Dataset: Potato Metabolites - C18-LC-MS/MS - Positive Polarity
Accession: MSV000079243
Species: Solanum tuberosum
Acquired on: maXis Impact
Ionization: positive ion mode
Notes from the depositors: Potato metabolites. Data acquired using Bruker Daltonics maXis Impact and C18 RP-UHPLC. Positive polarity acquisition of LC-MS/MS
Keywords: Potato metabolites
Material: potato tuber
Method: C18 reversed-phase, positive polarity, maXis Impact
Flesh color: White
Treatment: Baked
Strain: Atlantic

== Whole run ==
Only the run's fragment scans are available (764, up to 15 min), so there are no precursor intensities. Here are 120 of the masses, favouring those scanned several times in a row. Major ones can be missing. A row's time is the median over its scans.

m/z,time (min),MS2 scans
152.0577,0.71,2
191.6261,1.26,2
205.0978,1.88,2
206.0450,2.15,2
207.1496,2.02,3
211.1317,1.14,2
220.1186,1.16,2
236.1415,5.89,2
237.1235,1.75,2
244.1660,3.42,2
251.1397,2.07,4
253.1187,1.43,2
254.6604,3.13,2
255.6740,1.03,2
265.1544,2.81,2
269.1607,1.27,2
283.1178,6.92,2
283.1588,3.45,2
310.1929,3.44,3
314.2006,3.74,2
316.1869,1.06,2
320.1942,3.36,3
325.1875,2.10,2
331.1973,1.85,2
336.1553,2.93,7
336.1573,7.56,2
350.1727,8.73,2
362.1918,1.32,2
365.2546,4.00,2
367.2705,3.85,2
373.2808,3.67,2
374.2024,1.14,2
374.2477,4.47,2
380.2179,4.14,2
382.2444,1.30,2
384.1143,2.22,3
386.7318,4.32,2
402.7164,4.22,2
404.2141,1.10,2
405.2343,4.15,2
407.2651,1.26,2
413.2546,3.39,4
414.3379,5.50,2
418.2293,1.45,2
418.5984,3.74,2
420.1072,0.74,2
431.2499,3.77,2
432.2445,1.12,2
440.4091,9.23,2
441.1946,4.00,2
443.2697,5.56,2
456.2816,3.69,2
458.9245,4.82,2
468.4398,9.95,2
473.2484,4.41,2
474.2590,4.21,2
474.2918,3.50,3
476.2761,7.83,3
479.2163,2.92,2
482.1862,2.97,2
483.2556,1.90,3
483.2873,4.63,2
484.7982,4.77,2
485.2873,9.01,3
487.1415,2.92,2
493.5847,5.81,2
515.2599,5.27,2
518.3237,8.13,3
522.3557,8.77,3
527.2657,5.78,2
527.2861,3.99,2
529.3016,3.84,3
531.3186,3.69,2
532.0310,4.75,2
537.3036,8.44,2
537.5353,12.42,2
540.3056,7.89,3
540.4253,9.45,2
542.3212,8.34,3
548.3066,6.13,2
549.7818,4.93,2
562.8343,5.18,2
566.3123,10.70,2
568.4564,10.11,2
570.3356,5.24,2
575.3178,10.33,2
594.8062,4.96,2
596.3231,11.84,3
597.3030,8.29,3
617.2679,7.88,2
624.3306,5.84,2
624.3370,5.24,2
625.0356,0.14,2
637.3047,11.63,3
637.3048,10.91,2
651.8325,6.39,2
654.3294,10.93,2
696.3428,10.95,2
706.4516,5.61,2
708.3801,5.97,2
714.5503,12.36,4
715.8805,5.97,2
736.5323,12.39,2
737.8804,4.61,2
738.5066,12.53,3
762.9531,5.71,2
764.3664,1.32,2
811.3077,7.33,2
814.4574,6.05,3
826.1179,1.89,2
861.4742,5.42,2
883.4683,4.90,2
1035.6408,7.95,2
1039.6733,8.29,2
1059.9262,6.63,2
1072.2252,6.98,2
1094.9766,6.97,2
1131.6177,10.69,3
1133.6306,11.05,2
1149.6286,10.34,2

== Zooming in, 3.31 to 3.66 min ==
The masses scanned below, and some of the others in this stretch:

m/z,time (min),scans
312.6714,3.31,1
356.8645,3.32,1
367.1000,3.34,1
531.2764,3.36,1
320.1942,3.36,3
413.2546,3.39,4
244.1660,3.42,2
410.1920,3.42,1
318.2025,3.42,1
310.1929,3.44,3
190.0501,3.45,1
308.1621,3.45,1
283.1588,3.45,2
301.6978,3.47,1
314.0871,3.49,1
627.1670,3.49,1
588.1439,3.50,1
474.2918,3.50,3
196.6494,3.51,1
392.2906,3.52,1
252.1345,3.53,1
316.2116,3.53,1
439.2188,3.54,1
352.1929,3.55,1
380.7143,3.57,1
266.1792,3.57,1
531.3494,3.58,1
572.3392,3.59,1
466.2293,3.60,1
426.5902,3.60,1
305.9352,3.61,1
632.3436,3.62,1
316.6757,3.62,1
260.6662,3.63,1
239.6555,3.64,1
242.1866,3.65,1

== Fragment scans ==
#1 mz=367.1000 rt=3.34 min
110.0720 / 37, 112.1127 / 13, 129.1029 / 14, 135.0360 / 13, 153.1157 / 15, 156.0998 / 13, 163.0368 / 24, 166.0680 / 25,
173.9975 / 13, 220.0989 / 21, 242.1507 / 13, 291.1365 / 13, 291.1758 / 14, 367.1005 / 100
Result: Small ions: 112.1127 C7H14N+. Formula candidates: C16H20ClN4O2S+, score 0.18.

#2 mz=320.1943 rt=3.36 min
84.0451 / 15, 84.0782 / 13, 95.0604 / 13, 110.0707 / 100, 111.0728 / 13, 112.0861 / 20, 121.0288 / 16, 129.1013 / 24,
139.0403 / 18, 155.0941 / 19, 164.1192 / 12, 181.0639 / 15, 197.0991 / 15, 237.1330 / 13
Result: Small ions: 95.0604 C5H7N2+, 84.0451 C4H6NO+.

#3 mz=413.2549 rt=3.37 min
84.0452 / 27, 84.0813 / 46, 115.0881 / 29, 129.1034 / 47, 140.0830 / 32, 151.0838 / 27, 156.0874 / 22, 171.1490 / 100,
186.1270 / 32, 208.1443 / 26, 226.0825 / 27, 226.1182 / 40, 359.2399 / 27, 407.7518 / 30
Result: Small ions: 84.0813 C5H10N+, 84.0452 C4H6NO+. Often a marker: 84.0813 (lysine or pipecolate immonium), 84.0452 (glutamate or glutamine fragment); isomers are possible.

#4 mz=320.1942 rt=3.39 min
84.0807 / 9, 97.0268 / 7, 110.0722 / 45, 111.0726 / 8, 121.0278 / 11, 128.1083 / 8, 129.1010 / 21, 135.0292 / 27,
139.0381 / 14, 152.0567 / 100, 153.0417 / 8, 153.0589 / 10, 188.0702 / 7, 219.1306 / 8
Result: Small ions: 128.1083 C7H14NO+, 84.0807 C5H10N+.

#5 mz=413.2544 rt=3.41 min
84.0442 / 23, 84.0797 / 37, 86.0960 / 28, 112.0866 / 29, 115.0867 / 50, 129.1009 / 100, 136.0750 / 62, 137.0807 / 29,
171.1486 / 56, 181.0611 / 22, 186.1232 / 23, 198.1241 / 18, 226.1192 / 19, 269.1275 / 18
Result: Small ions: 115.0867 C5H11N2O+, 86.0960 C5H12N+, 84.0797 C5H10N+, 84.0442 C4H6NO+. Often a marker: 86.0960 (leucine or isoleucine immonium), 84.0797 (lysine or pipecolate immonium), 84.0442 (glutamate or glutamine fragment); isomers are possible.

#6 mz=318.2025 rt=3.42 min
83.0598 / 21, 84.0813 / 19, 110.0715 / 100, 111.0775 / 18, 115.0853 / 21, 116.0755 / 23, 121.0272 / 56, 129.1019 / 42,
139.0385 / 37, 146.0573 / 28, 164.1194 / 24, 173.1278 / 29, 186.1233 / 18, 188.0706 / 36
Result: Small ions: 115.0853 C5H11N2O+, 84.0813 C5H10N+. Often a marker: 84.0813 (lysine or pipecolate immonium); isomers are possible.

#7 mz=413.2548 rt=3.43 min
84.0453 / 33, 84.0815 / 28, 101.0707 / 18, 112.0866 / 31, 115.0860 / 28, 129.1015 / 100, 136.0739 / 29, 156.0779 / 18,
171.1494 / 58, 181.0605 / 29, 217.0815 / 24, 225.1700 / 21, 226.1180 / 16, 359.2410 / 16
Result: Small ions: 115.0860 C5H11N2O+, 101.0707 C4H9N2O+, 84.0815 C5H10N+, 84.0453 C4H6NO+. Often a marker: 84.0815 (lysine or pipecolate immonium), 84.0453 (glutamate or glutamine fragment); isomers are possible.

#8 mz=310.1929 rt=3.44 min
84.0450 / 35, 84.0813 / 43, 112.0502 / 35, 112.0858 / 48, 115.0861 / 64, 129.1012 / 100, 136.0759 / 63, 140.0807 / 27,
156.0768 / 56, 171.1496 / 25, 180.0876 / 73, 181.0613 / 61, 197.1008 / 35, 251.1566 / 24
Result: Small ions: 115.0861 C5H11N2O+, 84.0813 C5H10N+, 84.0450 C4H6NO+. Often a marker: 84.0813 (lysine or pipecolate immonium), 84.0450 (glutamate or glutamine fragment); isomers are possible.

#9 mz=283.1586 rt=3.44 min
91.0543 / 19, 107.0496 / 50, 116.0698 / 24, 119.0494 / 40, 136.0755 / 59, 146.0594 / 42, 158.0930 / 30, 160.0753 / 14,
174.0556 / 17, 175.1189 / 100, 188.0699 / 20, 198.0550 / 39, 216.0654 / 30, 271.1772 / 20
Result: Small ions: 116.0698 C5H10NO2+, 91.0543 C7H7+. Often a marker: 91.0543 (benzyl or tropylium); isomers are possible.

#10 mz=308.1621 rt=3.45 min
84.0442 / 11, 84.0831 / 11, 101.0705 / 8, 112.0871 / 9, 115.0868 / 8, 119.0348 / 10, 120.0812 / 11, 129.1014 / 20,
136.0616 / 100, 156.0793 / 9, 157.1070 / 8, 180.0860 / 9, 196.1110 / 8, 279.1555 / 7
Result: Small ions: 115.0868 C5H11N2O+, 101.0705 C4H9N2O+, 84.0442 C4H6NO+. Formula candidates: C15H22N3O4+, score 0.10.

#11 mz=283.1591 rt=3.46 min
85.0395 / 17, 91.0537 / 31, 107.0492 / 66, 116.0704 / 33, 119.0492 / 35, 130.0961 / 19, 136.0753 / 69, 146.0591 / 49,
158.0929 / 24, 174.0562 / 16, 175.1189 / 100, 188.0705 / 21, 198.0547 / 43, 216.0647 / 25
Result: Small ions: 130.0961 C5H12N3O+, 116.0704 C5H10NO2+, 85.0395 C3H5N2O+.

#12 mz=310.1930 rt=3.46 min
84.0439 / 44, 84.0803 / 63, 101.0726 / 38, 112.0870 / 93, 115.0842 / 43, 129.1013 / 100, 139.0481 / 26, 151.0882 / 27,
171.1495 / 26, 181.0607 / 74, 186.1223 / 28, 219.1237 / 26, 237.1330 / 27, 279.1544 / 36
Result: Small ions: 84.0803 C5H10N+. Often a marker: 84.0803 (lysine or pipecolate immonium); isomers are possible.

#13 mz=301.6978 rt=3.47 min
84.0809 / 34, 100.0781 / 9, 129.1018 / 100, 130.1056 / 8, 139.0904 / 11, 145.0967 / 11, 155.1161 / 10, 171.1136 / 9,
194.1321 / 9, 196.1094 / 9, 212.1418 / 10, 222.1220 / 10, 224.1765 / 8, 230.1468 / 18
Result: Small ions: 84.0809 C5H10N+. Often a marker: 84.0809 (lysine or pipecolate immonium); isomers are possible.

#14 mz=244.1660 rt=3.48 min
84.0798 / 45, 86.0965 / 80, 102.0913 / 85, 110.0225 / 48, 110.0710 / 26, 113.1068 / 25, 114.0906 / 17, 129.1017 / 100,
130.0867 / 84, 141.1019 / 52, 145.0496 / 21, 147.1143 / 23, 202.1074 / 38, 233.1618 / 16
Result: Small ions: 113.1068 C6H13N2+, 86.0965 C5H12N+, 84.0798 C5H10N+. Often a marker: 86.0965 (leucine or isoleucine immonium), 84.0798 (lysine or pipecolate immonium); isomers are possible. Formula candidates: C11H22N3O3+, score 0.25.

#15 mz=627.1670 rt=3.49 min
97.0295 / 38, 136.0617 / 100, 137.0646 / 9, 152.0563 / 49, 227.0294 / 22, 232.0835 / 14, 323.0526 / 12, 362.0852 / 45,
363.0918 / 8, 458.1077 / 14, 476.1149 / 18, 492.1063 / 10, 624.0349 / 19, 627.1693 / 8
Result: Tentative composition C21H28N10O11P+. (p = 0.56).
Peak formulas, by exact mass: m/z 97.0295 C5H5O2+ | m/z 492.1063 C18H19N7O8P+ | m/z 627.1693 precursor
Possible structures for C21H27N10O11P [M+H]+ (probability): COC1C(CO)OC(n2cnc3c(=O)[nH]c(N)nc32)C1OP(=O)(O)OCC1OC(n2cnc3c(N)ncnc32)C(O)C1O: 0.21 | CCOC1C(COP(=O)(O)OC2C(O)C(O)OC2n2cnc3c(=O)[nH]c(N)nc32)OC(n2cnc3c(N)ncnc32)C1O: 0.07 | CCOC1C(COP(=O)(O)OC2C(O)OC(n3cnc4c(=O)[nH]c(N)nc43)C2O)OC(n2cnc3c(N)ncnc32)C1O: 0.06 | CCOC1C(COP(=O)(O)OC2C(O)C(O)OC2n2cnc3c(=O)[nH]c(N)nc32)OC(n2cnc3cnc(N)nc32)C1O: 0.06 | COC1C(CO)OCC1(OP(=O)(O)OCC1OC(n2cnc3c(N)ncnc32)C(O)C1O)n1cnc2c(=O)[nH]c(N)nc21: 0.04 | none of these: 0.56

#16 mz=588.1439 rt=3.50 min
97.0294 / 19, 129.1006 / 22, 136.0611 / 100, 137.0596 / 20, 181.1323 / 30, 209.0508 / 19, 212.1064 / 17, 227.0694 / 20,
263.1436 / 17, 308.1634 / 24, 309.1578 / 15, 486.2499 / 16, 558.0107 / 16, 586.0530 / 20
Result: Small ions: 97.0294 C5H5O2+.

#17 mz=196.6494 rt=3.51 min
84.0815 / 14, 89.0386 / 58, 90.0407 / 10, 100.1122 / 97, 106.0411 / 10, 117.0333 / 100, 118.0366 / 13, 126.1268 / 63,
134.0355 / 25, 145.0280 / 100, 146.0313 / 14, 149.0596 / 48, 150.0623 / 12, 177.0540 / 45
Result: No annotation.

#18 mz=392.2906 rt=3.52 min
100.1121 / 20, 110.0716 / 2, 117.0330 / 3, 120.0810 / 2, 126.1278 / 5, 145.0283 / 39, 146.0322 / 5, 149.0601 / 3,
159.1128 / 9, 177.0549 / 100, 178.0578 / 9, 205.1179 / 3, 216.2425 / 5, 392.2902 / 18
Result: C22H38N3O3+; most likely C22H37N3O3 as [M+H]+. No structure assigned. (p = 0.94).
Peak formulas, by exact mass: m/z 100.1121 C6H14N+ | m/z 126.1278 C8H16N+ | m/z 145.0283 C9H5O2+ | m/z 159.1128 C7H15N2O2+ | m/z 177.0549 C10H9O3+ | m/z 216.2425 C12H30N3+ | m/z 392.2902 precursor
Possible structures for C22H37N3O3 [M+H]+ (probability): COc1cc(C=CC(=O)N(CCCCN(C)C)CCCCN(C)C)ccc1O (in silico): 0.21 | none of these: 0.79

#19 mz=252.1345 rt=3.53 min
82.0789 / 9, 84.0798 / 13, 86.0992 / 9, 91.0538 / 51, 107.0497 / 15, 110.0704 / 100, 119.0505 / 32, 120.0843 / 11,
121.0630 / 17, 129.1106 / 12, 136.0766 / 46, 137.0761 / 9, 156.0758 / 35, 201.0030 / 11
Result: Tentative composition C12H18N3O3+. This ion alone may not settle the call. (p = 0.70).
Peak formulas, by exact mass: m/z 84.0798 C5H10N+ | m/z 91.0538 C7H7+ | m/z 107.0497 C7H7O+ | m/z 110.0704 C5H8N3+ | m/z 119.0505 C8H7O+ | m/z 136.0766 C8H10NO+ | m/z 156.0758 C6H10N3O2+

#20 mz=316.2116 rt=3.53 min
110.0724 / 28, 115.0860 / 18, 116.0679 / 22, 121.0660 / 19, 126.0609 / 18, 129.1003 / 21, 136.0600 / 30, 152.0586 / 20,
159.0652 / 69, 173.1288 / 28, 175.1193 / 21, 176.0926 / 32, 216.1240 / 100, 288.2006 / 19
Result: Tentative composition C16H30NO5+. The call may need more than this one scan. (p = 0.57).
Peak formulas, by exact mass: m/z 121.0660 C8H9O+ | m/z 136.0600 C4H10NO4+ | m/z 159.0652 C7H11O4+ | m/z 176.0926 C7H14NO4+ | m/z 216.1240 C10H18NO4+
Possible structures for C16H29NO5 [M+H]+ (probability): COC(=O)CCC(=O)OCCN1C(C)(C)CC(O)CC1(C)C: 0.11 | none of these: 0.89

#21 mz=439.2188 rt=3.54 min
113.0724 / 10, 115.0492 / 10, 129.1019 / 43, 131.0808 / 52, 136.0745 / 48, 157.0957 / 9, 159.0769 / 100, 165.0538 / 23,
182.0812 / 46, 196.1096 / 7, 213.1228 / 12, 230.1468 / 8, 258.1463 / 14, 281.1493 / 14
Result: C20H31N4O7+; most likely C20H30N4O7 as [M+H]+. No structure assigned. (p = 0.96). Likely class: Polypeptides.
Peak formulas, by exact mass: m/z 115.0492 C4H7N2O2+ | m/z 131.0808 C5H11N2O2+ | m/z 157.0957 C7H13N2O2+ | m/z 159.0769 C6H11N2O3+ | m/z 165.0538 C9H9O3+ | m/z 182.0812 C9H12NO3+ | m/z 213.1228 C10H17N2O3+ | m/z 281.1493 C14H21N2O4+
Possible structures for C20H30N4O7 [M+H]+ (probability): CC(C)C(NC(=O)CNC(=O)C(N)C(C)O)C(=O)NC(Cc1ccc(O)cc1)C(=O)O (in silico): 0.18 | none of these: 0.82

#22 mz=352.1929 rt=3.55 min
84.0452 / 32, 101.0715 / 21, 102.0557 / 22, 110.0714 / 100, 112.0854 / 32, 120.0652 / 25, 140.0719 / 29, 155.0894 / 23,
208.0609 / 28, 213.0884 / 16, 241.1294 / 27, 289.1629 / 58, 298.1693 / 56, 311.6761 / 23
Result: Small ions: 140.0719 C7H10NO2+, 102.0557 C4H8NO2+, 101.0715 C4H9N2O+, 84.0452 C4H6NO+. Often a marker: 84.0452 (glutamate or glutamine fragment); isomers are possible.

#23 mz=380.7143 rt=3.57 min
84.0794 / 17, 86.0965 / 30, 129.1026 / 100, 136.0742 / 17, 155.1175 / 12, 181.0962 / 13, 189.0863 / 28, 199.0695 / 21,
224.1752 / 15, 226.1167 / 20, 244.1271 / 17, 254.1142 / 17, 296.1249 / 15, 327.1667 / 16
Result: Small ions: 86.0965 C5H12N+, 84.0794 C5H10N+. Often a marker: 86.0965 (leucine or isoleucine immonium), 84.0794 (lysine or pipecolate immonium); isomers are possible.

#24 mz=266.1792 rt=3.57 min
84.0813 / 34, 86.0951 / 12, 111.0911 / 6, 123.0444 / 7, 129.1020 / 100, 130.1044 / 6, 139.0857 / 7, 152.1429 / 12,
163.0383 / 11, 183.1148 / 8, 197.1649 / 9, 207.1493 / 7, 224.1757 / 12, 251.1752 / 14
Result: Small ions: 86.0951 C5H12N+.

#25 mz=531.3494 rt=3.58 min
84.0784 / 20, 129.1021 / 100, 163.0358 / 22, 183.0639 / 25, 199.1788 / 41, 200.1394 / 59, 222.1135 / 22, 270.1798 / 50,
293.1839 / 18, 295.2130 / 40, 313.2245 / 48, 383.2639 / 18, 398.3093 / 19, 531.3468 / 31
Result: Tentative composition C27H51N2O6S+. The call may need more than this one scan. (p = 0.67).
Peak formulas, by exact mass: m/z 163.0358 C4H7N2O5+ | m/z 183.0639 C9H11O4+ | m/z 199.1788 C11H23N2O+ | m/z 222.1135 C12H16NO3+ | m/z 295.2130 C14H31O6+ | m/z 398.3093 C23H44NO2S+ | m/z 531.3468 precursor
Possible structures for C27H47NO6S [M+NH4]+ (probability): CC(CCC(=O)NCCS(C)(=O)=O)C1CCC2C3C(O)CC4CC(O)CCC4(C)C3CC(O)C12C: 0.12 | CC(CCC(=O)NCCS(C)(=O)=O)C1CCC2C3C(O)C(O)C4CC(O)CCC4(C)C3CCC12C (in silico): 0.11 | none of these: 0.77

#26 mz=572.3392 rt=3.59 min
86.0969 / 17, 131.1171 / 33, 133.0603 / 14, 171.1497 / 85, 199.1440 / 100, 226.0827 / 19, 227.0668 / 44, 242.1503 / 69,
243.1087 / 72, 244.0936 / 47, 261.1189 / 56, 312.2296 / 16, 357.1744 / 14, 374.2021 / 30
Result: C25H46N7O8+; most likely C25H45N7O8 as [M+H]+. No structure assigned. (p = 0.99). Likely class: Carboxylic acids and derivatives.
Peak formulas, by exact mass: m/z 86.0969 C5H12N+ | m/z 131.1171 C6H15N2O+ | m/z 133.0603 C4H9N2O3+ | m/z 171.1497 C9H19N2O+ | m/z 199.1440 C10H19N2O2+ | m/z 242.1503 C11H20N3O3+ | m/z 261.1189 C9H17N4O5+

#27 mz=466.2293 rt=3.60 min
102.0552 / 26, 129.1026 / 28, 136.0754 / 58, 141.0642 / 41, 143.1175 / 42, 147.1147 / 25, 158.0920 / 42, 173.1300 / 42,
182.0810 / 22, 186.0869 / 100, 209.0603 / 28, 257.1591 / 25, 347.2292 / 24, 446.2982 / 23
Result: Small ions: 102.0552 C4H8NO2+.

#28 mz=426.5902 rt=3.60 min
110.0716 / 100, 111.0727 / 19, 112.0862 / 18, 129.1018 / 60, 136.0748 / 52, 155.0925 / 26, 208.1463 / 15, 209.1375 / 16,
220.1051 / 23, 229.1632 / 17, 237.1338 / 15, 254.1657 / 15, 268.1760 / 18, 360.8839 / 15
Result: No confident match or formula.

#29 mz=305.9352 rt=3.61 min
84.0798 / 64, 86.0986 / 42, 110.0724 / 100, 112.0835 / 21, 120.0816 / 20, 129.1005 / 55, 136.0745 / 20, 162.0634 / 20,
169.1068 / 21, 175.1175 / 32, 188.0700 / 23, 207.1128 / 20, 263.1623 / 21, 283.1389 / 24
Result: Small ions: 84.0798 C5H10N+. Often a marker: 84.0798 (lysine or pipecolate immonium); isomers are possible.

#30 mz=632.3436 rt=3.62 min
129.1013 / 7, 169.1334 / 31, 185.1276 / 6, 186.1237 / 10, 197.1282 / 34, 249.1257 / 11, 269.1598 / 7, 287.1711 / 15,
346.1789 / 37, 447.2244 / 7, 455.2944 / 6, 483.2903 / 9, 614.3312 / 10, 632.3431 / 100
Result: C27H50N7O8S+; most likely C27H49N7O8S as [M+H]+. No structure assigned. (p = 0.95).
Peak formulas, by exact mass: m/z 169.1334 C9H17N2O+ | m/z 185.1276 C9H17N2O2+ | m/z 186.1237 C8H16N3O2+ | m/z 197.1282 C10H17N2O2+ | m/z 287.1711 C12H23N4O4+ | m/z 614.3312 C27H48N7O7S+ | m/z 632.3431 precursor

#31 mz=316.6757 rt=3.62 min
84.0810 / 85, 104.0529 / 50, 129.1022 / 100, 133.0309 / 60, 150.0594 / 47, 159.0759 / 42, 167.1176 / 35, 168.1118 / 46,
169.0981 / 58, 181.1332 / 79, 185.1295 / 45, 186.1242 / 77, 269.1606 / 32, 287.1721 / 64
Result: Small ions: 84.0810 C5H10N+. Often a marker: 84.0810 (lysine or pipecolate immonium); isomers are possible.

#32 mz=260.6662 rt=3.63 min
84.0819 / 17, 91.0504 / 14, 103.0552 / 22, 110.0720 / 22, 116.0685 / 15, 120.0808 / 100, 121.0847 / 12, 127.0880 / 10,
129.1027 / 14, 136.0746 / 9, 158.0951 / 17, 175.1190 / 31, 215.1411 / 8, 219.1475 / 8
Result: No confident match or formula.

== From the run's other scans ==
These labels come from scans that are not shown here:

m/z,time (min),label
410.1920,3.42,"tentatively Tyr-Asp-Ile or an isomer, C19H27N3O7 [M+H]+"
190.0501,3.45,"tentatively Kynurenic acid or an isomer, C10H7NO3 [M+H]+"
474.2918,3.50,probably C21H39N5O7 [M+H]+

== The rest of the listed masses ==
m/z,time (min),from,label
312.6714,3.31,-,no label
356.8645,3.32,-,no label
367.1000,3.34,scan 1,no label
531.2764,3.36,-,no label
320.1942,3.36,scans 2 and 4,no label
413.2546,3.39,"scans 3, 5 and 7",no label
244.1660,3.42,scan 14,no label
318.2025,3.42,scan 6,no label
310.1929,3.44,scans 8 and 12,no label
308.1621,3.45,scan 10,no label
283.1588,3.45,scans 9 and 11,no label
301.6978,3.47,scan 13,no label
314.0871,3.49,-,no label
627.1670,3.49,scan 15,tentatively C21H28N10O11P+
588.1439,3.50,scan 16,no label
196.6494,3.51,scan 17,no label
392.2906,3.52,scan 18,probably C22H37N3O3 [M+H]+
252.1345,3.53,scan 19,tentatively C12H18N3O3+
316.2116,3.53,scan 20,tentatively C16H30NO5+
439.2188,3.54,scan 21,probably C20H30N4O7 [M+H]+
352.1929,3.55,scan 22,no label
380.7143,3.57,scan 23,no label
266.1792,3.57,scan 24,no label
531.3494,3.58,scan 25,tentatively C27H51N2O6S+
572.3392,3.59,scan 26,probably C25H45N7O8 [M+H]+
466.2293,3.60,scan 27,no label
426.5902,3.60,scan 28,no label
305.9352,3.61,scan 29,no label
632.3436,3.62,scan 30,probably C27H49N7O8S [M+H]+
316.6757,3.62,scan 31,no label
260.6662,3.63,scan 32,no label
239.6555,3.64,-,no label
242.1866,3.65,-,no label